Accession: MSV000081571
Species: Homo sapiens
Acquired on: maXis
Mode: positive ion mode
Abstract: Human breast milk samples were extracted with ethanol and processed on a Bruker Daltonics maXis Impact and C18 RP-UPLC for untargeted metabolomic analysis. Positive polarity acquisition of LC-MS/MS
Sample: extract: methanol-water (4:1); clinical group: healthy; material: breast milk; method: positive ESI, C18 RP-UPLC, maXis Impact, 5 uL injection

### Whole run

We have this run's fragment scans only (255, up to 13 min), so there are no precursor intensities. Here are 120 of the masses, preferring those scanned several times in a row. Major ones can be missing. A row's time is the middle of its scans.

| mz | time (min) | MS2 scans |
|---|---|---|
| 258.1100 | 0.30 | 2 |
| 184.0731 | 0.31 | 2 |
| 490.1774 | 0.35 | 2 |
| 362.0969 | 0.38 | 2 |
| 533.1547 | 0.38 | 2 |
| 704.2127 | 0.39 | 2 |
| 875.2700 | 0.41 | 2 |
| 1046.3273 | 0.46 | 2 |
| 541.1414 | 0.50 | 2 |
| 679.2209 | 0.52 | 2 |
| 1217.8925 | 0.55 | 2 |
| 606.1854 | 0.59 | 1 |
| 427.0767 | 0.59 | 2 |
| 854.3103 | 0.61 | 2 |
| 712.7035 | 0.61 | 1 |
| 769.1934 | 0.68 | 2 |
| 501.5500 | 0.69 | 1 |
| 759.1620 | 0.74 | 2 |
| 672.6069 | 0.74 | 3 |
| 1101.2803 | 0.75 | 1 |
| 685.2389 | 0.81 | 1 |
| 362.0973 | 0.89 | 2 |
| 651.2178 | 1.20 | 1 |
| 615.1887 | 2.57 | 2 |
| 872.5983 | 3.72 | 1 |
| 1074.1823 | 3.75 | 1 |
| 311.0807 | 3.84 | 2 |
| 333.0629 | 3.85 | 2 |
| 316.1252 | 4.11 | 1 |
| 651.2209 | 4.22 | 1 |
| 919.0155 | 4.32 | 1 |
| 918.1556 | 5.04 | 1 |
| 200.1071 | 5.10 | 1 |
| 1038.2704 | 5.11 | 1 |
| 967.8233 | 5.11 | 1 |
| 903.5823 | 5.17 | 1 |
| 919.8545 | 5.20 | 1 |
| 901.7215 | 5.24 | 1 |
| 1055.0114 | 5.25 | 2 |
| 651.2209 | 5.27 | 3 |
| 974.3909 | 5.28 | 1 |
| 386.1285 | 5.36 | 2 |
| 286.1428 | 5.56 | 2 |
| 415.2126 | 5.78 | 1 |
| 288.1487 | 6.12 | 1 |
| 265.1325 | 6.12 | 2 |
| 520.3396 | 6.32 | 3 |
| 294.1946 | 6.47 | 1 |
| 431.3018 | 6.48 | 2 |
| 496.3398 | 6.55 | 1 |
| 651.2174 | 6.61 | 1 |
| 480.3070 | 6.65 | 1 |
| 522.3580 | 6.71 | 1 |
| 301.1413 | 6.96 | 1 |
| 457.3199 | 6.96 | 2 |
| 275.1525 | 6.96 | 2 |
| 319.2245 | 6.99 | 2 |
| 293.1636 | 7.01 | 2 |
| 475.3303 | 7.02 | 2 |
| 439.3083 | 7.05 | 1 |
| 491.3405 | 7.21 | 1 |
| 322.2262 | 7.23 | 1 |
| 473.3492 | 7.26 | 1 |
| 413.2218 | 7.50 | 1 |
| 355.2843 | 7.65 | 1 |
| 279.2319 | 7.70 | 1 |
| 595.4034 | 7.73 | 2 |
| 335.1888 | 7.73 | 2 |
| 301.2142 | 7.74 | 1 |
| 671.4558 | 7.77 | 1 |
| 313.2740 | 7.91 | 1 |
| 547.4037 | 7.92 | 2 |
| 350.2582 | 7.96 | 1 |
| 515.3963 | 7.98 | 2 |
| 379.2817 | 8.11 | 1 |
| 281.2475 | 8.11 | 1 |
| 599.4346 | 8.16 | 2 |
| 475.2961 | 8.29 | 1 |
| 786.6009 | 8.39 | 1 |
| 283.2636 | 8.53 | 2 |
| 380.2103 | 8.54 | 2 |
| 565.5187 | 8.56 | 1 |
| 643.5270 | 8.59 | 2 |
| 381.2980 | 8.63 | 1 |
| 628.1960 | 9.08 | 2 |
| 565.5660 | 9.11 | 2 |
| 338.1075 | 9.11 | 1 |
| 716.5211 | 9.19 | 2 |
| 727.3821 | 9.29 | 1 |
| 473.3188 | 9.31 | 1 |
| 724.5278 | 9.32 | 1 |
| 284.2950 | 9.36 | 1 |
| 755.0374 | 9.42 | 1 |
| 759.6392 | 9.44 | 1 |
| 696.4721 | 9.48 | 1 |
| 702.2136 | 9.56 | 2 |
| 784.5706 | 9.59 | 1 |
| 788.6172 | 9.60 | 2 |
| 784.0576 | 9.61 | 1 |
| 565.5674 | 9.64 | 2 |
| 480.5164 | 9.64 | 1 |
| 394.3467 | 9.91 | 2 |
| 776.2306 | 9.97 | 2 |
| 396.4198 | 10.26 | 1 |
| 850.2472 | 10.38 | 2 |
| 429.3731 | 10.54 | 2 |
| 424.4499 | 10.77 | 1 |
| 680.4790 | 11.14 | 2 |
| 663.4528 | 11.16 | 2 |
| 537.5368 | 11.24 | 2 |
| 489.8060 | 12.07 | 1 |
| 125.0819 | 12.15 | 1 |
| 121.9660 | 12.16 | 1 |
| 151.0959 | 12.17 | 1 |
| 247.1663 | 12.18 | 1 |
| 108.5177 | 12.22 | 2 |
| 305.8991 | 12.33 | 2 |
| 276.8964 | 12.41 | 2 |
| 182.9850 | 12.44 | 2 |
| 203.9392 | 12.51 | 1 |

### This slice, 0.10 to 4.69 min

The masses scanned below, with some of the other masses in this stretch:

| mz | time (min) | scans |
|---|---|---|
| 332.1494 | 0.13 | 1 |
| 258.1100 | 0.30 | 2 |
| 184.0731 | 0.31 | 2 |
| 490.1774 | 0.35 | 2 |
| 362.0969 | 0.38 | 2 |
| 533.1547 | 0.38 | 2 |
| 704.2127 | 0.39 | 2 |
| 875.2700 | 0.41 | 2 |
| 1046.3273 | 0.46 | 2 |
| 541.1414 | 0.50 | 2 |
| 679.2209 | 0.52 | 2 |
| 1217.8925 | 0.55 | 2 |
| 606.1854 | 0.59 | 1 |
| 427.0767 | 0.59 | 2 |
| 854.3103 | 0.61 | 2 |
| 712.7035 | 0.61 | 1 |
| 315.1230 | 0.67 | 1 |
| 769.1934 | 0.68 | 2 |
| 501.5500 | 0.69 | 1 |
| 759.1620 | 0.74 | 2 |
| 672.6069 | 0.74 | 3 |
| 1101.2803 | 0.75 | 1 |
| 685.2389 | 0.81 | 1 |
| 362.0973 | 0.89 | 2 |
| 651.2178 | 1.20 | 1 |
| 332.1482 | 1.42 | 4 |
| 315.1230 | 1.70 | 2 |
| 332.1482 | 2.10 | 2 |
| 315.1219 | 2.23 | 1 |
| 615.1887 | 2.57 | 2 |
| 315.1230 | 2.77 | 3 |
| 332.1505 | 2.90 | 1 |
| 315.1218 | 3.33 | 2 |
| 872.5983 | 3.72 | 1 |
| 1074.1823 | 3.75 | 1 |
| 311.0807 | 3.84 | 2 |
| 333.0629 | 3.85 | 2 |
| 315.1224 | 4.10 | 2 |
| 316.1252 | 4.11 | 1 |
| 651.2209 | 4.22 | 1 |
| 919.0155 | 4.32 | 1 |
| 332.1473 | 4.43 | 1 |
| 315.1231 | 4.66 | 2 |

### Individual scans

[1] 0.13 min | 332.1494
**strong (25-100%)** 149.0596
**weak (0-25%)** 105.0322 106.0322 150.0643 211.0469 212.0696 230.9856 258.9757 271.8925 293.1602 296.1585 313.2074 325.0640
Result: Best structure, with high confidence: Diethylene glycol dibenzoate, O=C(OCCOCCOC(=O)c1ccccc1)c1ccccc1 (C18H18O5, [M+NH4]+). Likely class: Benzene and substituted derivatives. A better scan would help confirm this.
Annotated peaks: 149.0596 C9H9O2+
Chance of each structure for C18H18O5 [M+NH4]+: 91% Diethylene glycol dibenzoate, O=C(OCCOCCOC(=O)c1ccccc1)c1ccccc1; 9% other

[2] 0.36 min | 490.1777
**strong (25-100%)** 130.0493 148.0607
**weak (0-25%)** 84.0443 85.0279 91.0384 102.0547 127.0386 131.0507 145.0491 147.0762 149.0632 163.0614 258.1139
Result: Probably not a sample metabolite as such: magnesium adduct ion, MgC17H30N4O11+.

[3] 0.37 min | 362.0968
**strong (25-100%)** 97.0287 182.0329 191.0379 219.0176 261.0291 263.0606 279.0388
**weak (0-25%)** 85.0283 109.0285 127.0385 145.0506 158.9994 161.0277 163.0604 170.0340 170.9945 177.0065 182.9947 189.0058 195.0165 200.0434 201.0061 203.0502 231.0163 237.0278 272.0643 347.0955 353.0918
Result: Neutral losses: C6H10O5 to 200.0434, C6H12O6 to 182.0329. Small ions: 109.0285 C6H5O2+, 97.0287 C5H5O2+, 85.0283 C4H5O2+. No formula scored well. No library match.

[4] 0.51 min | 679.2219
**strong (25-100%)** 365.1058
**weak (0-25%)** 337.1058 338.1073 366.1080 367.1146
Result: Candidate ion formulas, none certain: C27H39N2O18+ 0.14. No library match.

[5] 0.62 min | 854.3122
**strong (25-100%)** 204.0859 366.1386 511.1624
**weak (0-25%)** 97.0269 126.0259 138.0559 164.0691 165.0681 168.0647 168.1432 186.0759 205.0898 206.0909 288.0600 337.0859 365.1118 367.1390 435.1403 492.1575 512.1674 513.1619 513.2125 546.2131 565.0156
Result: Ion formula C32H56NO25+; adduct and structure open. Likely class: Organooxygen compounds. A better scan would help confirm this.
Annotated peaks: 138.0559 C7H8NO2+; 168.0647 C8H10NO3+; 186.0759 C8H12NO4+; 204.0859 C8H14NO5+; 366.1386 C14H24NO10+

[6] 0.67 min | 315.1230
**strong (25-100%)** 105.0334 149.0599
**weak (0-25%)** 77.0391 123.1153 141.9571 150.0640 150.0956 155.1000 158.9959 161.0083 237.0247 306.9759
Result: Tentatively Diethylene glycol dibenzoate, O=C(OCCOCCOC(=O)c1ccccc1)c1ccccc1 (C18H18O5, [M+H]+). Likely class: Benzene and substituted derivatives. A better scan would help confirm this.
Annotated peaks: 77.0391 C6H5+; 105.0334 C7H5O+; 149.0599 C9H9O2+
Chance of each structure for C18H18O5 [M+H]+: 68% Diethylene glycol dibenzoate, O=C(OCCOCCOC(=O)c1ccccc1)c1ccccc1; 32% other

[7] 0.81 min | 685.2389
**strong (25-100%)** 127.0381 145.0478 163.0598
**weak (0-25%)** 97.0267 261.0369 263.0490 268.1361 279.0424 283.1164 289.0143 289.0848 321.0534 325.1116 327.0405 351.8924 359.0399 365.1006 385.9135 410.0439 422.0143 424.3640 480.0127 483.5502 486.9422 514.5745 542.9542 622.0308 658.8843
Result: Ion formula C24H45O22+; adduct and structure open.
Annotated peaks: 127.0381 C6H7O3+; 163.0598 C6H11O5+; 283.1164 C14H19O6+; 289.0848 C19H13O3+; 325.1116 C12H21O10+; 359.0399 C17H11O9+; 365.1006 C21H17O6+

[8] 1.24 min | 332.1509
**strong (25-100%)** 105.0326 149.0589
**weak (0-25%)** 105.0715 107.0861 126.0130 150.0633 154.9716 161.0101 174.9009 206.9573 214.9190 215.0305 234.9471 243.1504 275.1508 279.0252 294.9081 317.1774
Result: [M+NH4]+ of C18H18O5, probably Diethylene glycol dibenzoate, O=C(OCCOCCOC(=O)c1ccccc1)c1ccccc1. Likely class: Benzene and substituted derivatives. A better scan would help confirm this.
Annotated peaks: 105.0326 C7H5O+ benzoyl; 107.0861 C8H11+; 149.0589 C9H9O2+
Chance of each structure for C18H18O5 [M+NH4]+: 89% Diethylene glycol dibenzoate, O=C(OCCOCCOC(=O)c1ccccc1)c1ccccc1; 11% other

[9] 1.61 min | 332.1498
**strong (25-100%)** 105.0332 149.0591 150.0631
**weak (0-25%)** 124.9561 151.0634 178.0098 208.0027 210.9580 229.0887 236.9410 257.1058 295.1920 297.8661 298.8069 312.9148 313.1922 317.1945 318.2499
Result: [M+NH4]+ of C18H18O5, probably Diethylene glycol dibenzoate, O=C(OCCOCCOC(=O)c1ccccc1)c1ccccc1. Likely class: Benzene and substituted derivatives. A better scan would help confirm this.
Annotated peaks: 105.0332 C7H5O+ benzoyl; 149.0591 C9H9O2+
Chance of each structure for C18H18O5 [M+NH4]+: 85% Diethylene glycol dibenzoate, O=C(OCCOCCOC(=O)c1ccccc1)c1ccccc1; 15% other

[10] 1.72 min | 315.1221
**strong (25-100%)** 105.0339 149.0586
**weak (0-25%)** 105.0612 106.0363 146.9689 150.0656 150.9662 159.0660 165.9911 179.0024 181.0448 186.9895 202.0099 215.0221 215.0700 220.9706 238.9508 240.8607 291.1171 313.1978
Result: Ion formula C18H19O5+; adduct and structure open. A better scan would help confirm this.

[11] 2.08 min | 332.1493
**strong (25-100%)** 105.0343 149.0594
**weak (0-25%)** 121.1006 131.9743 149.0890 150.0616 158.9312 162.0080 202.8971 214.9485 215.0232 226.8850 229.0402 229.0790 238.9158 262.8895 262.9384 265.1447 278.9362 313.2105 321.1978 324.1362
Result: Ion formula C18H22NO5+; adduct and structure open.
Annotated peaks: 105.0343 C7H5O+; 121.1006 C9H13+; 149.0594 C9H9O2+; 265.1447 C15H21O4+

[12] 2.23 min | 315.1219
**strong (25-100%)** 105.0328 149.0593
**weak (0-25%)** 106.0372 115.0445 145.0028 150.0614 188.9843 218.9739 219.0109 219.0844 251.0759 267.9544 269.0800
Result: [M+H]+ of C18H18O5, probably Diethylene glycol dibenzoate, O=C(OCCOCCOC(=O)c1ccccc1)c1ccccc1. A better scan would help confirm this.
Annotated peaks: 105.0328 C7H5O+ benzoyl; 149.0593 C9H9O2+; 269.0800 C16H13O4+
Chance of each structure for C18H18O5 [M+H]+: 87% Diethylene glycol dibenzoate, O=C(OCCOCCOC(=O)c1ccccc1)c1ccccc1; 13% other

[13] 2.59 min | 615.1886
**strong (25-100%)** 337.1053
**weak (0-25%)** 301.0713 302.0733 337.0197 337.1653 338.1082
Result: No formula scored well. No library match.

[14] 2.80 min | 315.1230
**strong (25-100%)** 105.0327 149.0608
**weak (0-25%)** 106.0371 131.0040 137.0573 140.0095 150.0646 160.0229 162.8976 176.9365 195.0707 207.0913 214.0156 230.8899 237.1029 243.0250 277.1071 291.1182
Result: Ion formula C18H19O5+; adduct and structure open.

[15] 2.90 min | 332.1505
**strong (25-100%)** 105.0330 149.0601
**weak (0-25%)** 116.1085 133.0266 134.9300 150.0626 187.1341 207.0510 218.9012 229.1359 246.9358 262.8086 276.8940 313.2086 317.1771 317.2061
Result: [M+NH4]+ of C18H18O5, probably Diethylene glycol dibenzoate, O=C(OCCOCCOC(=O)c1ccccc1)c1ccccc1. Likely class: Benzene and substituted derivatives. A better scan would help confirm this.
Annotated peaks: 105.0330 C7H5O+ benzoyl; 149.0601 C9H9O2+
Chance of each structure for C18H18O5 [M+NH4]+: 90% Diethylene glycol dibenzoate, O=C(OCCOCCOC(=O)c1ccccc1)c1ccccc1; 10% other

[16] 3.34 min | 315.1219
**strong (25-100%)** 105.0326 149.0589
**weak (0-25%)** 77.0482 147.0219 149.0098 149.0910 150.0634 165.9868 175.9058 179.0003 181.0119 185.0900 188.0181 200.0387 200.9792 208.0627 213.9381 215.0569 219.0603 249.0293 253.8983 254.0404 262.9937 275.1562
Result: Tentatively Diethylene glycol dibenzoate, O=C(OCCOCCOC(=O)c1ccccc1)c1ccccc1 (C18H18O5, [M+H]+). Likely class: Benzene and substituted derivatives. A better scan would help confirm this.
Annotated peaks: 105.0326 C7H5O+; 149.0589 C9H9O2+
Chance of each structure for C18H18O5 [M+H]+: 68% Diethylene glycol dibenzoate, O=C(OCCOCCOC(=O)c1ccccc1)c1ccccc1; 32% other

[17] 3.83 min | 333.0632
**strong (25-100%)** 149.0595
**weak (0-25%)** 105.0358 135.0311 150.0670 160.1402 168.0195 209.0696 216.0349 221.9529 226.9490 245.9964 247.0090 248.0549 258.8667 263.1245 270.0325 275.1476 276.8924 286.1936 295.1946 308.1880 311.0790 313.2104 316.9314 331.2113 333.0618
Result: Tentatively Sulfadimethoxine, COc1cc(NS(=O)(=O)c2ccc(N)cc2)nc(OC)n1 (C12H14N4O4S, [M+Na]+). This ion alone may not settle the call.
Annotated peaks: 135.0311 C5H3N4O+; 149.0595 C9H9O2+; 150.0670 C7H8N3O+; 209.0696 C11H10N2NaO+; 333.0618 C12H14N4NaO4S+ (precursor)

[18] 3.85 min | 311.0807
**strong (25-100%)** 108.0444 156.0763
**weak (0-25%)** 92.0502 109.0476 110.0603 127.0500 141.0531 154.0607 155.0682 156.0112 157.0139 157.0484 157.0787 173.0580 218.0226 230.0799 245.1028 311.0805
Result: Comes out with scan 17, and together they fit one molecule, C12H14N4O4S, as [M+Na]+ there and [M+H]+ here. [M+H]+ of C12H14N4O4S, probably Sulfadimethoxine, COc1cc(NS(=O)(=O)c2ccc(N)cc2)nc(OC)n1. Likely class: Benzene and substituted derivatives.
Annotated peaks: 92.0502 C6H6N+; 108.0444 C6H6NO+; 127.0500 C5H7N2O2+; 154.0607 C6H8N3O2+; 156.0112 C6H6NO2S+; 156.0763 C6H10N3O2+; 173.0580 C9H7N3O+•; 218.0226 C6H8N3O4S+; 245.1028 C12H13N4O2+; 311.0805 C12H15N4O4S+ (precursor)
Chance of each structure for C12H14N4O4S [M+H]+: 78% Sulfadimethoxine, COc1cc(NS(=O)(=O)c2ccc(N)cc2)nc(OC)n1; 9% sulphamoprine, COc1cc(OC)nc(NS(=O)(=O)c2ccc(N)cc2)n1; 5% Sulfadoxine, COc1ncnc(NS(=O)(=O)c2ccc(N)cc2)c1OC; 8% other

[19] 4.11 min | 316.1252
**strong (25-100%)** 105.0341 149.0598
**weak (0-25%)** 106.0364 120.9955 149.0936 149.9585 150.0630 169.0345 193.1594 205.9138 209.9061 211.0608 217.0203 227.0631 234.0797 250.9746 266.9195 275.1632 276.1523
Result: [M+H]+ of C18H18O5; a weak lead is Diethylene glycol dibenzoate, O=C(OCCOCCOC(=O)c1ccccc1)c1ccccc1 or something close to it. What was isolated is the M+1 isotope of that ion.

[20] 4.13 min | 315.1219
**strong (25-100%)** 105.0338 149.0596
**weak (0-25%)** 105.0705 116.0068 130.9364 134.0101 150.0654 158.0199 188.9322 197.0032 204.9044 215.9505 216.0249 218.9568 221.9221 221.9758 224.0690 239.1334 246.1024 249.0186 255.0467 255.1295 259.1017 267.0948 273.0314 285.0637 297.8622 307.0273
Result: Tentatively Diethylene glycol dibenzoate, O=C(OCCOCCOC(=O)c1ccccc1)c1ccccc1 (C18H18O5, [M+H]+).
Annotated peaks: 105.0338 C7H5O+; 105.0705 C8H9+; 149.0596 C9H9O2+
Chance of each structure for C18H18O5 [M+H]+: 53% Diethylene glycol dibenzoate, O=C(OCCOCCOC(=O)c1ccccc1)c1ccccc1; 47% other

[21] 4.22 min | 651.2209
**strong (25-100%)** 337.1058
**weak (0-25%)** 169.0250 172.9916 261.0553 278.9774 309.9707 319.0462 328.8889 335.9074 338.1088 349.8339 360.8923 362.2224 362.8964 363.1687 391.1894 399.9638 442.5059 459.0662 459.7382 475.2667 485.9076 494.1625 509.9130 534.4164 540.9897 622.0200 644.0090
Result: Ion formula probably C36H36NaO10+. A better scan would help confirm this.

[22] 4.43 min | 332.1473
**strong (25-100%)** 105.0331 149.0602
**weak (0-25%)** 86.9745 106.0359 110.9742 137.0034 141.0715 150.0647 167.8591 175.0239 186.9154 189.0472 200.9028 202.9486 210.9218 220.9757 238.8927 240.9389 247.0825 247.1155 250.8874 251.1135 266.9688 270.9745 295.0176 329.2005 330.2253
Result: [M+NH4]+ of C18H18O5, probably Diethylene glycol dibenzoate, O=C(OCCOCCOC(=O)c1ccccc1)c1ccccc1. Likely class: Benzene and substituted derivatives. A better scan would help confirm this.
Annotated peaks: 105.0331 C7H5O+ benzoyl; 149.0602 C9H9O2+
Chance of each structure for C18H18O5 [M+NH4]+: 83% Diethylene glycol dibenzoate, O=C(OCCOCCOC(=O)c1ccccc1)c1ccccc1; 17% other

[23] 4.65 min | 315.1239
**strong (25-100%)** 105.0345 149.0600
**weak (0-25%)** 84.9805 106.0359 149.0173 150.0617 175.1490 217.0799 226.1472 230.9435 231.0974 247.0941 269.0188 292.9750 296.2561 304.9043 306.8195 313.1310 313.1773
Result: Likely Diethylene glycol dibenzoate, O=C(OCCOCCOC(=O)c1ccccc1)c1ccccc1 or a close isomer (C18H18O5, [M+H]+). A better scan would help confirm this.
Annotated peaks: 149.0600 C9H9O2+
Chance of each structure for C18H18O5 [M+H]+: 43% Diethylene glycol dibenzoate, O=C(OCCOCCOC(=O)c1ccccc1)c1ccccc1; 57% other

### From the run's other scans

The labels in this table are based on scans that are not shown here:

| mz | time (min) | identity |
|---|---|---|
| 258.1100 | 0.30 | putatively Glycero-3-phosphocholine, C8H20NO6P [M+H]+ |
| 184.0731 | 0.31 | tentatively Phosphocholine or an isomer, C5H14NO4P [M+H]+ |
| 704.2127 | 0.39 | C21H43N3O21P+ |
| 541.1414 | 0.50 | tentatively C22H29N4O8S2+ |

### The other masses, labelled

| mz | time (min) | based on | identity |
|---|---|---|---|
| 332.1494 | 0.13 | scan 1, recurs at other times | likely Diethylene glycol dibenzoate, C18H18O5 [M+NH4]+, usually a lab contaminant (perhaps background, or a peak's tail) |
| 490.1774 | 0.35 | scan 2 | probably a magnesium adduct ion |
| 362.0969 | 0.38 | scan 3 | not assigned |
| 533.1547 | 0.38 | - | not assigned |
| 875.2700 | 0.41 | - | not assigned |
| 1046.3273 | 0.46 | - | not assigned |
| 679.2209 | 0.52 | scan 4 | not assigned |
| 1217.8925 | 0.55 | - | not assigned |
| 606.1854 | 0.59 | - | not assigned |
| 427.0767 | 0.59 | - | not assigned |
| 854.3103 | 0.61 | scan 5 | probably C32H56NO25+ |
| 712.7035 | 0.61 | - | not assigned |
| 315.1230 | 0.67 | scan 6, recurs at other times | tentatively Diethylene glycol dibenzoate, C18H18O5 [M+H]+, usually a lab contaminant (perhaps background, or a peak's tail) |
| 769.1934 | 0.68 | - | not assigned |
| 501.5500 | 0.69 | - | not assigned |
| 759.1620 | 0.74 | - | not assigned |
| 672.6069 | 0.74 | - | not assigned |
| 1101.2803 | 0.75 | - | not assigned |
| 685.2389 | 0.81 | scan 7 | C24H45O22+ |
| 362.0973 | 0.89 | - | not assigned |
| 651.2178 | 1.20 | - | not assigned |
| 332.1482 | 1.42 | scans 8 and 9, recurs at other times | likely Diethylene glycol dibenzoate, C18H18O5 [M+NH4]+, usually a lab contaminant (perhaps background, or a peak's tail) |
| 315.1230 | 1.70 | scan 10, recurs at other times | probably C18H19O5+ (perhaps background, or a peak's tail) |
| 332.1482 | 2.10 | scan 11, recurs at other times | C18H22NO5+ (perhaps background, or a peak's tail) |
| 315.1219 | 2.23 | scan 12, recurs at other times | likely Diethylene glycol dibenzoate, C18H18O5 [M+H]+, usually a lab contaminant (perhaps background, or a peak's tail) |
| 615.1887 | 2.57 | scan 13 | not assigned |
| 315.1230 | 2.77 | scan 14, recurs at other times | probably C18H19O5+ (perhaps background, or a peak's tail) |
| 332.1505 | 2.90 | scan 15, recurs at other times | likely Diethylene glycol dibenzoate, C18H18O5 [M+NH4]+, usually a lab contaminant (perhaps background, or a peak's tail) |
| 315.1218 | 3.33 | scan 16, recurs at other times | tentatively Diethylene glycol dibenzoate, C18H18O5 [M+H]+, usually a lab contaminant (perhaps background, or a peak's tail) |
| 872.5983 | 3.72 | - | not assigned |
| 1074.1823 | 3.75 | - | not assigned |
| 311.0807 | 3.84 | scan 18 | likely Sulfadimethoxine, C12H14N4O4S [M+H]+, often an added standard |
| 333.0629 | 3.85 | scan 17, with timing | probably [M+Na]+ of the molecule that gives 311.0807 (likely Sulfadimethoxine), often an added standard |
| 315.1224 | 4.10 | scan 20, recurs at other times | tentatively Diethylene glycol dibenzoate, C18H18O5 [M+H]+, usually a lab contaminant (perhaps background, or a peak's tail) |
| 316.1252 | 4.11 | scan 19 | perhaps an isotope peak of C18H19O5+ |
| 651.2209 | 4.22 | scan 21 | tentatively C36H36NaO10+ |
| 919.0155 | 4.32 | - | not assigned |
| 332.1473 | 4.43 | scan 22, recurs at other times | likely Diethylene glycol dibenzoate, C18H18O5 [M+NH4]+, usually a lab contaminant (perhaps background, or a peak's tail) |
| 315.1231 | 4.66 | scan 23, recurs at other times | likely Diethylene glycol dibenzoate or an isomer, C18H18O5 [M+H]+, usually a lab contaminant (perhaps background, or a peak's tail) |

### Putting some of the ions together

- At 3.84 min, 2 masses probably come from one molecule, likely Sulfadimethoxine (C12H14N4O4S), often an added standard: 311.0807 [M+H]+ and 333.0629 [M+Na]+.